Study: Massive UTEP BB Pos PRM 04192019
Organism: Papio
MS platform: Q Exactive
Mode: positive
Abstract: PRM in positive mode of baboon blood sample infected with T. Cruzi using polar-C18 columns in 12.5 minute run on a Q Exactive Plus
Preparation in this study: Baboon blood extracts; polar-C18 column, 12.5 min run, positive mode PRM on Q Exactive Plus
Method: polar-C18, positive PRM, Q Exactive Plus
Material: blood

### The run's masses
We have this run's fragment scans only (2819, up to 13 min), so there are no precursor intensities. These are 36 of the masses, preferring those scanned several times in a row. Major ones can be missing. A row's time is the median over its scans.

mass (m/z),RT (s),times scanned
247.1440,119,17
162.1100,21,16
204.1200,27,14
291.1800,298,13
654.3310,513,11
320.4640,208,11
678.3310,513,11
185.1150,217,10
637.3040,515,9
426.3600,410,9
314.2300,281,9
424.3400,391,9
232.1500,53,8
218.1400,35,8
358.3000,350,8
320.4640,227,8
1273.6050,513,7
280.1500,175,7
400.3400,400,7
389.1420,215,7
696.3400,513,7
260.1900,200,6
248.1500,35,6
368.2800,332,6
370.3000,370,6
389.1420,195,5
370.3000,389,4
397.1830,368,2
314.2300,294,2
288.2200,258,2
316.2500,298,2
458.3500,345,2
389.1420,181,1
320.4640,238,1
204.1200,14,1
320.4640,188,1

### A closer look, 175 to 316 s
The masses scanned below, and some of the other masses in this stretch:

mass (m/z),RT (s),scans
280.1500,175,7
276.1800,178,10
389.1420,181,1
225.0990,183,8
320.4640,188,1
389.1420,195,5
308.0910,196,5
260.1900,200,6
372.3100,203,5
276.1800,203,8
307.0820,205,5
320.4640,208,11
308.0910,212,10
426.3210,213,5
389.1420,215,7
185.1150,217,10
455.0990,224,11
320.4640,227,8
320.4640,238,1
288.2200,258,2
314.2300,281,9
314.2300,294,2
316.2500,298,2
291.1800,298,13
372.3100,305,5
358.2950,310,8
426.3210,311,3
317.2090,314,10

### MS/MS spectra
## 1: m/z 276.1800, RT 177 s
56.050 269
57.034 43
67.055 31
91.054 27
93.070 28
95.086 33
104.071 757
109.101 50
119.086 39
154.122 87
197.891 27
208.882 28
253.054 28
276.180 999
C13H26NO5+; most likely C13H25NO5 as [M+H]+. No structure assigned. A better scan would help confirm this.
Fragment ions:
- 56.050 = C3H6N+
- 57.034 = C3H5O+
- 67.055 = C5H7+
- 95.086 = C7H11+
- 104.071 = C4H10NO2+
- 109.101 = C8H13+
- 119.086 = C9H11+
- 154.122 = C9H16NO+
- 276.180 = precursor
Candidates for C13H25NO5 [M+H]+, with the chance of each:
- 3-hydroxydecanoyl serine, CCCCCCCC(O)CC(=O)NC(CO)C(=O)O, p=19%
- not listed, p=81%

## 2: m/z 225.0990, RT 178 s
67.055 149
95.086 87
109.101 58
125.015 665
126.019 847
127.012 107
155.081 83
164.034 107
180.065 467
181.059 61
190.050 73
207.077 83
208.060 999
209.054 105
Low-mass fragments fit 109.101 C8H13+, 95.086 C7H11+, 67.055 C5H7+.

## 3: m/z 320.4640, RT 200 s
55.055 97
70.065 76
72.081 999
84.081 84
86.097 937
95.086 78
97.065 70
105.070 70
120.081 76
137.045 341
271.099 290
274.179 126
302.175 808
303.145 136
Low-mass fragments fit 105.070 C8H9+, 95.086 C7H11+, 86.097 C5H12N+, 84.081 C5H10N+, 72.081 C4H10N+, 70.065 C4H8N+, 55.055 C4H7+. Often a marker: 86.097 (leucine or isoleucine immonium); isomers are possible.

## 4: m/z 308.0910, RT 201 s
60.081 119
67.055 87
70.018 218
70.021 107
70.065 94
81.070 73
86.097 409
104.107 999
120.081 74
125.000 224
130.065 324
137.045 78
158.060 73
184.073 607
Low-mass fragments fit 120.081 C8H10N+, 104.107 C5H14NO+, 86.097 C5H12N+, 81.070 C6H9+, 70.065 C4H8N+, 67.055 C5H7+, 60.081 C3H10N+. Often a marker: 104.107 (choline); isomers are possible. Tentative formulas, best first: C10H18N3O6S+, score 0.14.

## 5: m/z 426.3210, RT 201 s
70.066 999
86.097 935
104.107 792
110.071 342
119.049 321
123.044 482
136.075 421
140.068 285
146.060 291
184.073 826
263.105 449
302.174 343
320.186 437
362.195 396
Low-mass fragments fit 104.107 C5H14NO+, 86.097 C5H12N+, 70.066 C4H8N+. Often a marker: 104.107 (choline), 70.066 (proline immonium); isomers are possible.

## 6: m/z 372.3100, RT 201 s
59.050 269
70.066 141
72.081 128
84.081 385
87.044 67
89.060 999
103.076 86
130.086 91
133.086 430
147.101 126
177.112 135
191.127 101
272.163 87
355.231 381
Ion formula probably C21H42NO4+.
Fragment ions:
- 59.050 = C3H7O+
- 70.066 = C4H8N+
- 72.081 = C4H10N+
- 84.081 = C5H10N+
- 87.044 = C4H7O2+
- 103.076 = C5H11O2+
- 130.086 = C6H12NO2+
- 147.101 = C7H15O3+
- 191.127 = C9H19O4+

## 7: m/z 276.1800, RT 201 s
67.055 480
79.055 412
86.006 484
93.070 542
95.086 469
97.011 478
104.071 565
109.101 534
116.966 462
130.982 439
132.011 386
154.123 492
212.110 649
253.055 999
Composition C13H26NO5+; not identified further. A better scan would help confirm this.

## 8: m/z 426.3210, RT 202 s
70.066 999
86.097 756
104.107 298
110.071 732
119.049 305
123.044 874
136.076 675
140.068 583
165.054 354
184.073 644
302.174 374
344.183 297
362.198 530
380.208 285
Low-mass fragments fit 104.107 C5H14NO+, 86.097 C5H12N+, 70.066 C4H8N+. Often a marker: 104.107 (choline), 70.066 (proline immonium); isomers are possible.

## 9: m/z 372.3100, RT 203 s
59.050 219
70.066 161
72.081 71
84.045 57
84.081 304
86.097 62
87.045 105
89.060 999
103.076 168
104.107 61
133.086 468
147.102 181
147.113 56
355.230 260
Ion formula probably C21H42NO4+.
Fragment ions:
- 59.050 = C3H7O+
- 70.066 = C4H8N+
- 72.081 = C4H10N+
- 84.045 = C4H6NO+
- 84.081 = C5H10N+
- 86.097 = C5H12N+
- 87.045 = C4H7O2+
- 103.076 = C5H11O2+
- 104.107 = C5H14NO+
- 147.102 = C7H15O3+

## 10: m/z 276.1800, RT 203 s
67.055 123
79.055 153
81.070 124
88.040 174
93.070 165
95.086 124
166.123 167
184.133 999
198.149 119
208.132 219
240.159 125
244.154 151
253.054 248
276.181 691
C13H26NO5+; most likely C13H25NO5 as [M+H]+. No structure assigned.
Fragment ions:
- 67.055 = C5H7+
- 79.055 = C6H7+
- 81.070 = C6H9+
- 88.040 = C3H6NO2+
- 93.070 = C7H9+
- 95.086 = C7H11+
- 166.123 = C10H16NO+
- 184.133 = C10H18NO2+ (loss of C3H8O3)
- 198.149 = C11H20NO2+ (loss of C2H6O3)
- 208.132 = C12H18NO2+
- 240.159 = C13H22NO3+ (loss of 2 H2O)
- 244.154 = C12H22NO4+ (loss of CH4O)
- 276.181 = precursor

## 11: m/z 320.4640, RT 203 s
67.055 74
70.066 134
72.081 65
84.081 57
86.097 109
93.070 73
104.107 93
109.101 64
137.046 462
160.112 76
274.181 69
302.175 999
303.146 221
Low-mass fragments fit 104.107 C5H14NO+, 86.097 C5H12N+, 84.081 C5H10N+, 72.081 C4H10N+, 70.066 C4H8N+, 67.055 C5H7+.

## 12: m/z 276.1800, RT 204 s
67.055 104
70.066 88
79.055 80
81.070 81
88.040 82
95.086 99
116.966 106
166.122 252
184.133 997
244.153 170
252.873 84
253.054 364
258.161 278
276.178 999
C13H26NO5+; most likely C13H25NO5 as [M+H]+. No structure assigned.
Fragment ions:
- 67.055 = C5H7+
- 70.066 = C4H8N+
- 79.055 = C6H7+
- 81.070 = C6H9+
- 88.040 = C3H6NO2+
- 95.086 = C7H11+
- 166.122 = C10H16NO+
- 184.133 = C10H18NO2+ (loss of C3H8O3)
- 244.153 = C12H22NO4+ (loss of CH4O)
- 276.178 = precursor

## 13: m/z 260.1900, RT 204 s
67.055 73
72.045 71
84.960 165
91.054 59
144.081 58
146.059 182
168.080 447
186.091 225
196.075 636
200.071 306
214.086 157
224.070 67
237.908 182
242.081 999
Low-mass fragments fit 67.055 C5H7+.

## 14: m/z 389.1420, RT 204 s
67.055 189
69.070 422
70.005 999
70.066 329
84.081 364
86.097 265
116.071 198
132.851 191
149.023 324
Low-mass fragments fit 116.071 C5H10NO2+, 86.097 C5H12N+, 84.081 C5H10N+, 70.066 C4H8N+, 69.070 C5H9+, 67.055 C5H7+. Often a marker: 86.097 (leucine or isoleucine immonium), 84.081 (lysine or pipecolate immonium), 70.066 (proline immonium); isomers are possible.

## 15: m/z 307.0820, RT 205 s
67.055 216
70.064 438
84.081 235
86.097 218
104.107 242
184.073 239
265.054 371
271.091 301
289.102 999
Low-mass fragments fit 104.107 C5H14NO+, 86.097 C5H12N+, 84.081 C5H10N+, 67.055 C5H7+. Often a marker: 104.107 (choline), 84.081 (lysine or pipecolate immonium); isomers are possible.

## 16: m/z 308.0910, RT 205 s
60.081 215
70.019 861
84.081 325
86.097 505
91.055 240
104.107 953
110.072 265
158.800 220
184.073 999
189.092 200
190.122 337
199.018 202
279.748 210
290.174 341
Low-mass fragments fit 104.107 C5H14NO+, 91.055 C7H7+, 86.097 C5H12N+, 84.081 C5H10N+, 60.081 C3H10N+. Often a marker: 104.107 (choline), 91.055 (benzyl or tropylium), 84.081 (lysine or pipecolate immonium); isomers are possible.

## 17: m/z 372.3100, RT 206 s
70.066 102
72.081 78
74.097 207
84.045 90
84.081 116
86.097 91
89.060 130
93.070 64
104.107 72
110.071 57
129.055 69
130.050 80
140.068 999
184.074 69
Ion formula probably C21H42NO4+. Much of the strong signal is not assigned to this ion.

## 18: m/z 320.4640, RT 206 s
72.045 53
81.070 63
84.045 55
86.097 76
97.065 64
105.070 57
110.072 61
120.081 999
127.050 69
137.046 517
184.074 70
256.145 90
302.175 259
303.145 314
Low-mass fragments fit 86.097 C5H12N+, 84.045 C4H6NO+, 81.070 C6H9+, 72.045 C3H6NO+.

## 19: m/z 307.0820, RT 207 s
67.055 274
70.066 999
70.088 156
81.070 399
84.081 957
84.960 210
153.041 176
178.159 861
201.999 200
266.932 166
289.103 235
Low-mass fragments fit 84.081 C5H10N+, 81.070 C6H9+, 70.066 C4H8N+, 67.055 C5H7+. Often a marker: 84.081 (lysine or pipecolate immonium), 70.066 (proline immonium); isomers are possible.

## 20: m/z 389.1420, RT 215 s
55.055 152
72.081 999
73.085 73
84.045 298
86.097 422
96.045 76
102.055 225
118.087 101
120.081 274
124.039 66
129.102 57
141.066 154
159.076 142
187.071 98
Low-mass fragments fit 118.087 C5H12NO2+, 102.055 C4H8NO2+, 86.097 C5H12N+, 84.045 C4H6NO+, 72.081 C4H10N+, 55.055 C4H7+. Often a marker: 84.045 (glutamate or glutamine fragment); isomers are possible.

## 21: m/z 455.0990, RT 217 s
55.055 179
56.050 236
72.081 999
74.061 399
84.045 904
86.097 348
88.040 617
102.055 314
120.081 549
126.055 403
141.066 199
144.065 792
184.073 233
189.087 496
Low-mass fragments fit 102.055 C4H8NO2+, 88.040 C3H6NO2+, 86.097 C5H12N+, 84.045 C4H6NO+, 74.061 C3H8NO+, 72.081 C4H10N+, 56.050 C3H6N+, 55.055 C4H7+. Often a marker: 84.045 (glutamate or glutamine fragment); isomers are possible.

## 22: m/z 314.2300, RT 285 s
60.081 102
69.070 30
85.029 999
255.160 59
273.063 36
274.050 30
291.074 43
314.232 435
Composition C17H32NO4+; not identified further. Class: Fatty Acyls.
Fragment ions:
- 60.081 = C3H10N+
- 85.029 = C4H5O2+
- 255.160 = C14H23O4+ (loss of C3H9N)
- 314.232 = precursor

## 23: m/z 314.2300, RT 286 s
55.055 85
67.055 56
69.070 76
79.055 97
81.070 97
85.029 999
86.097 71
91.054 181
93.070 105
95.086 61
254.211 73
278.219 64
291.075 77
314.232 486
Composition C17H32NO4+; not identified further. Class: Fatty Acyls.
Fragment ions:
- 55.055 = C4H7+
- 67.055 = C5H7+
- 69.070 = C5H9+
- 79.055 = C6H7+
- 81.070 = C6H9+
- 85.029 = C4H5O2+
- 86.097 = C5H12N+
- 91.054 = C7H7+
- 93.070 = C7H9+
- 95.086 = C7H11+
- 254.211 = C15H28NO2+ (loss of C2H4O2)
- 314.232 = precursor

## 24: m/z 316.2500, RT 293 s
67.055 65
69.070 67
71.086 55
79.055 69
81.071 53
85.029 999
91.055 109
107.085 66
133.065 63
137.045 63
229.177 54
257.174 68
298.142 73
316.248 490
Composition C17H34NO4+; not identified further. Class: Fatty Acyls.
Fragment ions:
- 67.055 = C5H7+
- 69.070 = C5H9+
- 71.086 = C5H11+
- 79.055 = C6H7+
- 81.071 = C6H9+
- 85.029 = C4H5O2+
- 91.055 = C7H7+
- 107.085 = C8H11+
- 133.065 = C9H9O+
- 257.174 = C14H25O4+ (loss of C3H9N)
- 316.248 = precursor

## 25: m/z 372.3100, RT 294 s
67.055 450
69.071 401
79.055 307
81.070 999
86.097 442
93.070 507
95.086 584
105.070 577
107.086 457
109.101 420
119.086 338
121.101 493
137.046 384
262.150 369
Composition C21H42NO4+; not identified further.
Fragment ions:
- 67.055 = C5H7+
- 69.071 = C5H9+
- 79.055 = C6H7+
- 81.070 = C6H9+
- 86.097 = C5H12N+
- 93.070 = C7H9+
- 95.086 = C7H11+
- 105.070 = C8H9+
- 107.086 = C8H11+
- 109.101 = C8H13+
- 119.086 = C9H11+
- 121.101 = C9H13+

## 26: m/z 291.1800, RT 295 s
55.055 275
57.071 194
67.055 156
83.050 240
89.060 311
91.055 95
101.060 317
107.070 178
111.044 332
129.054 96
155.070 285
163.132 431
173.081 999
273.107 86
C14H27O6+; most likely C14H26O6 as [M+H]+. No structure assigned.
Fragment ions:
- 55.055 = C4H7+
- 57.071 = C4H9+
- 67.055 = C5H7+
- 83.050 = C5H7O+
- 89.060 = C4H9O2+
- 91.055 = C7H7+
- 101.060 = C5H9O2+
- 107.070 = C4H11O3+
- 111.044 = C6H7O2+
- 129.054 = C6H9O3+
- 155.070 = C8H11O3+
- 163.132 = C8H19O3+
- 173.081 = C8H13O4+
Candidates for C14H26O6 [M+H]+, with the chance of each:
- 6-[2-(2-butoxyethoxy)ethoxy]-6-oxohexanoic acid, CCCCOCCOCCOC(=O)CCCCC(=O)O, p=46%
- not listed, p=54%

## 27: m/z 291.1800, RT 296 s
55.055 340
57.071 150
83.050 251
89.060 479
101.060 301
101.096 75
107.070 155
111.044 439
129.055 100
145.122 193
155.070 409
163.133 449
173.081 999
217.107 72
C14H27O6+; most likely C14H26O6 as [M+H]+. No structure assigned.
Fragment ions:
- 55.055 = C4H7+
- 57.071 = C4H9+
- 83.050 = C5H7O+
- 89.060 = C4H9O2+
- 101.060 = C5H9O2+
- 101.096 = C6H13O+
- 107.070 = C4H11O3+
- 111.044 = C6H7O2+
- 129.055 = C6H9O3+
- 145.122 = C8H17O2+
- 155.070 = C8H11O3+
- 163.133 = C8H19O3+
- 173.081 = C8H13O4+
- 217.107 = C10H17O5+ (loss of C4H10O)
Candidates for C14H26O6 [M+H]+, with the chance of each:
- 6-[2-(2-butoxyethoxy)ethoxy]-6-oxohexanoic acid, CCCCOCCOCCOC(=O)CCCCC(=O)O, p=46%
- not listed, p=54%

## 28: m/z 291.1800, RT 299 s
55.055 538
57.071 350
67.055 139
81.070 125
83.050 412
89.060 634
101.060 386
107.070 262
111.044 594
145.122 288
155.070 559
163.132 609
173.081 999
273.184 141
C14H27O6+; most likely C14H26O6 as [M+H]+. No structure assigned.
Fragment ions:
- 55.055 = C4H7+
- 57.071 = C4H9+
- 67.055 = C5H7+
- 81.070 = C6H9+
- 83.050 = C5H7O+
- 89.060 = C4H9O2+
- 101.060 = C5H9O2+
- 107.070 = C4H11O3+
- 111.044 = C6H7O2+
- 145.122 = C8H17O2+
- 155.070 = C8H11O3+
- 163.132 = C8H19O3+
- 173.081 = C8H13O4+
Candidates for C14H26O6 [M+H]+, with the chance of each:
- 6-[2-(2-butoxyethoxy)ethoxy]-6-oxohexanoic acid, CCCCOCCOCCOC(=O)CCCCC(=O)O, p=46%
- not listed, p=54%

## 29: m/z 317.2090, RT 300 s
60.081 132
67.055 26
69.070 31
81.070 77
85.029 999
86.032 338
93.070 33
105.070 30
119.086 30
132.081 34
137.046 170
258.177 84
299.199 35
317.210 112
Composition C20H29O3+; not identified further.
Fragment ions:
- 81.070 = C6H9+
- 85.029 = C4H5O2+
- 317.210 = precursor

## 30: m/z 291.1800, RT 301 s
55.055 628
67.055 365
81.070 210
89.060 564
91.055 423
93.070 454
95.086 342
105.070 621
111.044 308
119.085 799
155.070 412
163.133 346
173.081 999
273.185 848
C14H27O6+; most likely C14H26O6 as [M+H]+. No structure assigned.
Fragment ions:
- 55.055 = C4H7+
- 67.055 = C5H7+
- 81.070 = C6H9+
- 89.060 = C4H9O2+
- 91.055 = C7H7+
- 93.070 = C7H9+
- 95.086 = C7H11+
- 105.070 = C8H9+
- 111.044 = C6H7O2+
- 119.085 = C9H11+
- 155.070 = C8H11O3+
- 163.133 = C8H19O3+
- 173.081 = C8H13O4+
Candidates for C14H26O6 [M+H]+, with the chance of each:
- 6-[2-(2-butoxyethoxy)ethoxy]-6-oxohexanoic acid, CCCCOCCOCCOC(=O)CCCCC(=O)O, p=18%
- not listed, p=82%

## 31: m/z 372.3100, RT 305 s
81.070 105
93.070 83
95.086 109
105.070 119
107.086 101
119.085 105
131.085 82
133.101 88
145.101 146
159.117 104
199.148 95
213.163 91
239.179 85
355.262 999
Composition C21H42NO4+; not identified further. A better scan would help confirm this. Much of the strong signal is not assigned to this ion.

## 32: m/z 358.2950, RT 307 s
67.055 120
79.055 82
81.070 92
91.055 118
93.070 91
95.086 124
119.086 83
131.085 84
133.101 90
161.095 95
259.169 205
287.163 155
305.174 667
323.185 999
Ion formula probably C20H40NO4+. A better scan would help confirm this. Much of the strong signal is not assigned to this ion.

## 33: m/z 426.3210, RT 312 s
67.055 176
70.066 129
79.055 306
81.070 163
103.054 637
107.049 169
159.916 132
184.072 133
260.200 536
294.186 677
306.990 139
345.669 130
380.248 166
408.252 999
Composition C24H44NO5+; not identified further. Class: Steroids and steroid derivatives. A better scan would help confirm this.
Fragment ions:
- 67.055 = C5H7+
- 79.055 = C6H7+
- 81.070 = C6H9+
- 103.054 = C8H7+
- 107.049 = C7H7O+

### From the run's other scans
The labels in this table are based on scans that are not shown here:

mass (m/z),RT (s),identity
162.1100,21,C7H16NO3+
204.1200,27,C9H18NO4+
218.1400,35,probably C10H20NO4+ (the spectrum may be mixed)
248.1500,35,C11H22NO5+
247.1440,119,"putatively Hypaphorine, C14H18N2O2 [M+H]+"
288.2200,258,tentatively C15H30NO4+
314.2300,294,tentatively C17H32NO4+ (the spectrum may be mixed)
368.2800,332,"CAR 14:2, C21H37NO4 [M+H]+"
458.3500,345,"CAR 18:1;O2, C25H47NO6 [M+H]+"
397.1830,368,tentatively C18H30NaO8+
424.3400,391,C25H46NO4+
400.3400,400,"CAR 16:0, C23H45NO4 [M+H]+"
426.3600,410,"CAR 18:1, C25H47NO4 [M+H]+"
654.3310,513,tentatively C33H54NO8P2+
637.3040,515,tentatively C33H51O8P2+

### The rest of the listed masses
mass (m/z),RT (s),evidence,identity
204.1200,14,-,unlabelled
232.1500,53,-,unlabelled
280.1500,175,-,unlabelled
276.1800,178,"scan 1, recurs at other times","probably C13H25NO5 [M+H]+ (perhaps background, or a peak's tail)"
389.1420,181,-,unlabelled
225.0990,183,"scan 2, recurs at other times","unlabelled (perhaps background, or a peak's tail)"
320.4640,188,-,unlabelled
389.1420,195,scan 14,unlabelled
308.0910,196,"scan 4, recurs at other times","unlabelled (perhaps background, or a peak's tail)"
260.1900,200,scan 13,unlabelled
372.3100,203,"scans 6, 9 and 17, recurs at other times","tentatively C21H42NO4+ (perhaps background, or a peak's tail)"
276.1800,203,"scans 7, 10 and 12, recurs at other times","probably C13H25NO5 [M+H]+ (perhaps background, or a peak's tail)"
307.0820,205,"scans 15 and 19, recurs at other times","unlabelled (perhaps background, or a peak's tail)"
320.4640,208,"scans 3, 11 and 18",unlabelled
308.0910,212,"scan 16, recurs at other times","unlabelled (perhaps background, or a peak's tail)"
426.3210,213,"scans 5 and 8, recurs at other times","unlabelled (perhaps background, or a peak's tail)"
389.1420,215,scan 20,unlabelled
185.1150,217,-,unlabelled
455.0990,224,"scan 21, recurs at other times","unlabelled (perhaps background, or a peak's tail)"
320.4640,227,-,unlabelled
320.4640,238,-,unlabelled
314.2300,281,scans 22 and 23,C17H32NO4+
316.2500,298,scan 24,C17H34NO4+
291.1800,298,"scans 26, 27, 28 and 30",probably C14H26O6 [M+H]+
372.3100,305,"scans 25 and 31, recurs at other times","C21H42NO4+ (perhaps background, or a peak's tail)"
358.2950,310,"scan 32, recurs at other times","tentatively C20H40NO4+ (the spectrum may be mixed) (perhaps background, or a peak's tail)"
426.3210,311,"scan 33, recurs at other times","probably C24H44NO5+ (perhaps background, or a peak's tail)"
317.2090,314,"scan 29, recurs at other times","C20H29O3+ (perhaps background, or a peak's tail)"
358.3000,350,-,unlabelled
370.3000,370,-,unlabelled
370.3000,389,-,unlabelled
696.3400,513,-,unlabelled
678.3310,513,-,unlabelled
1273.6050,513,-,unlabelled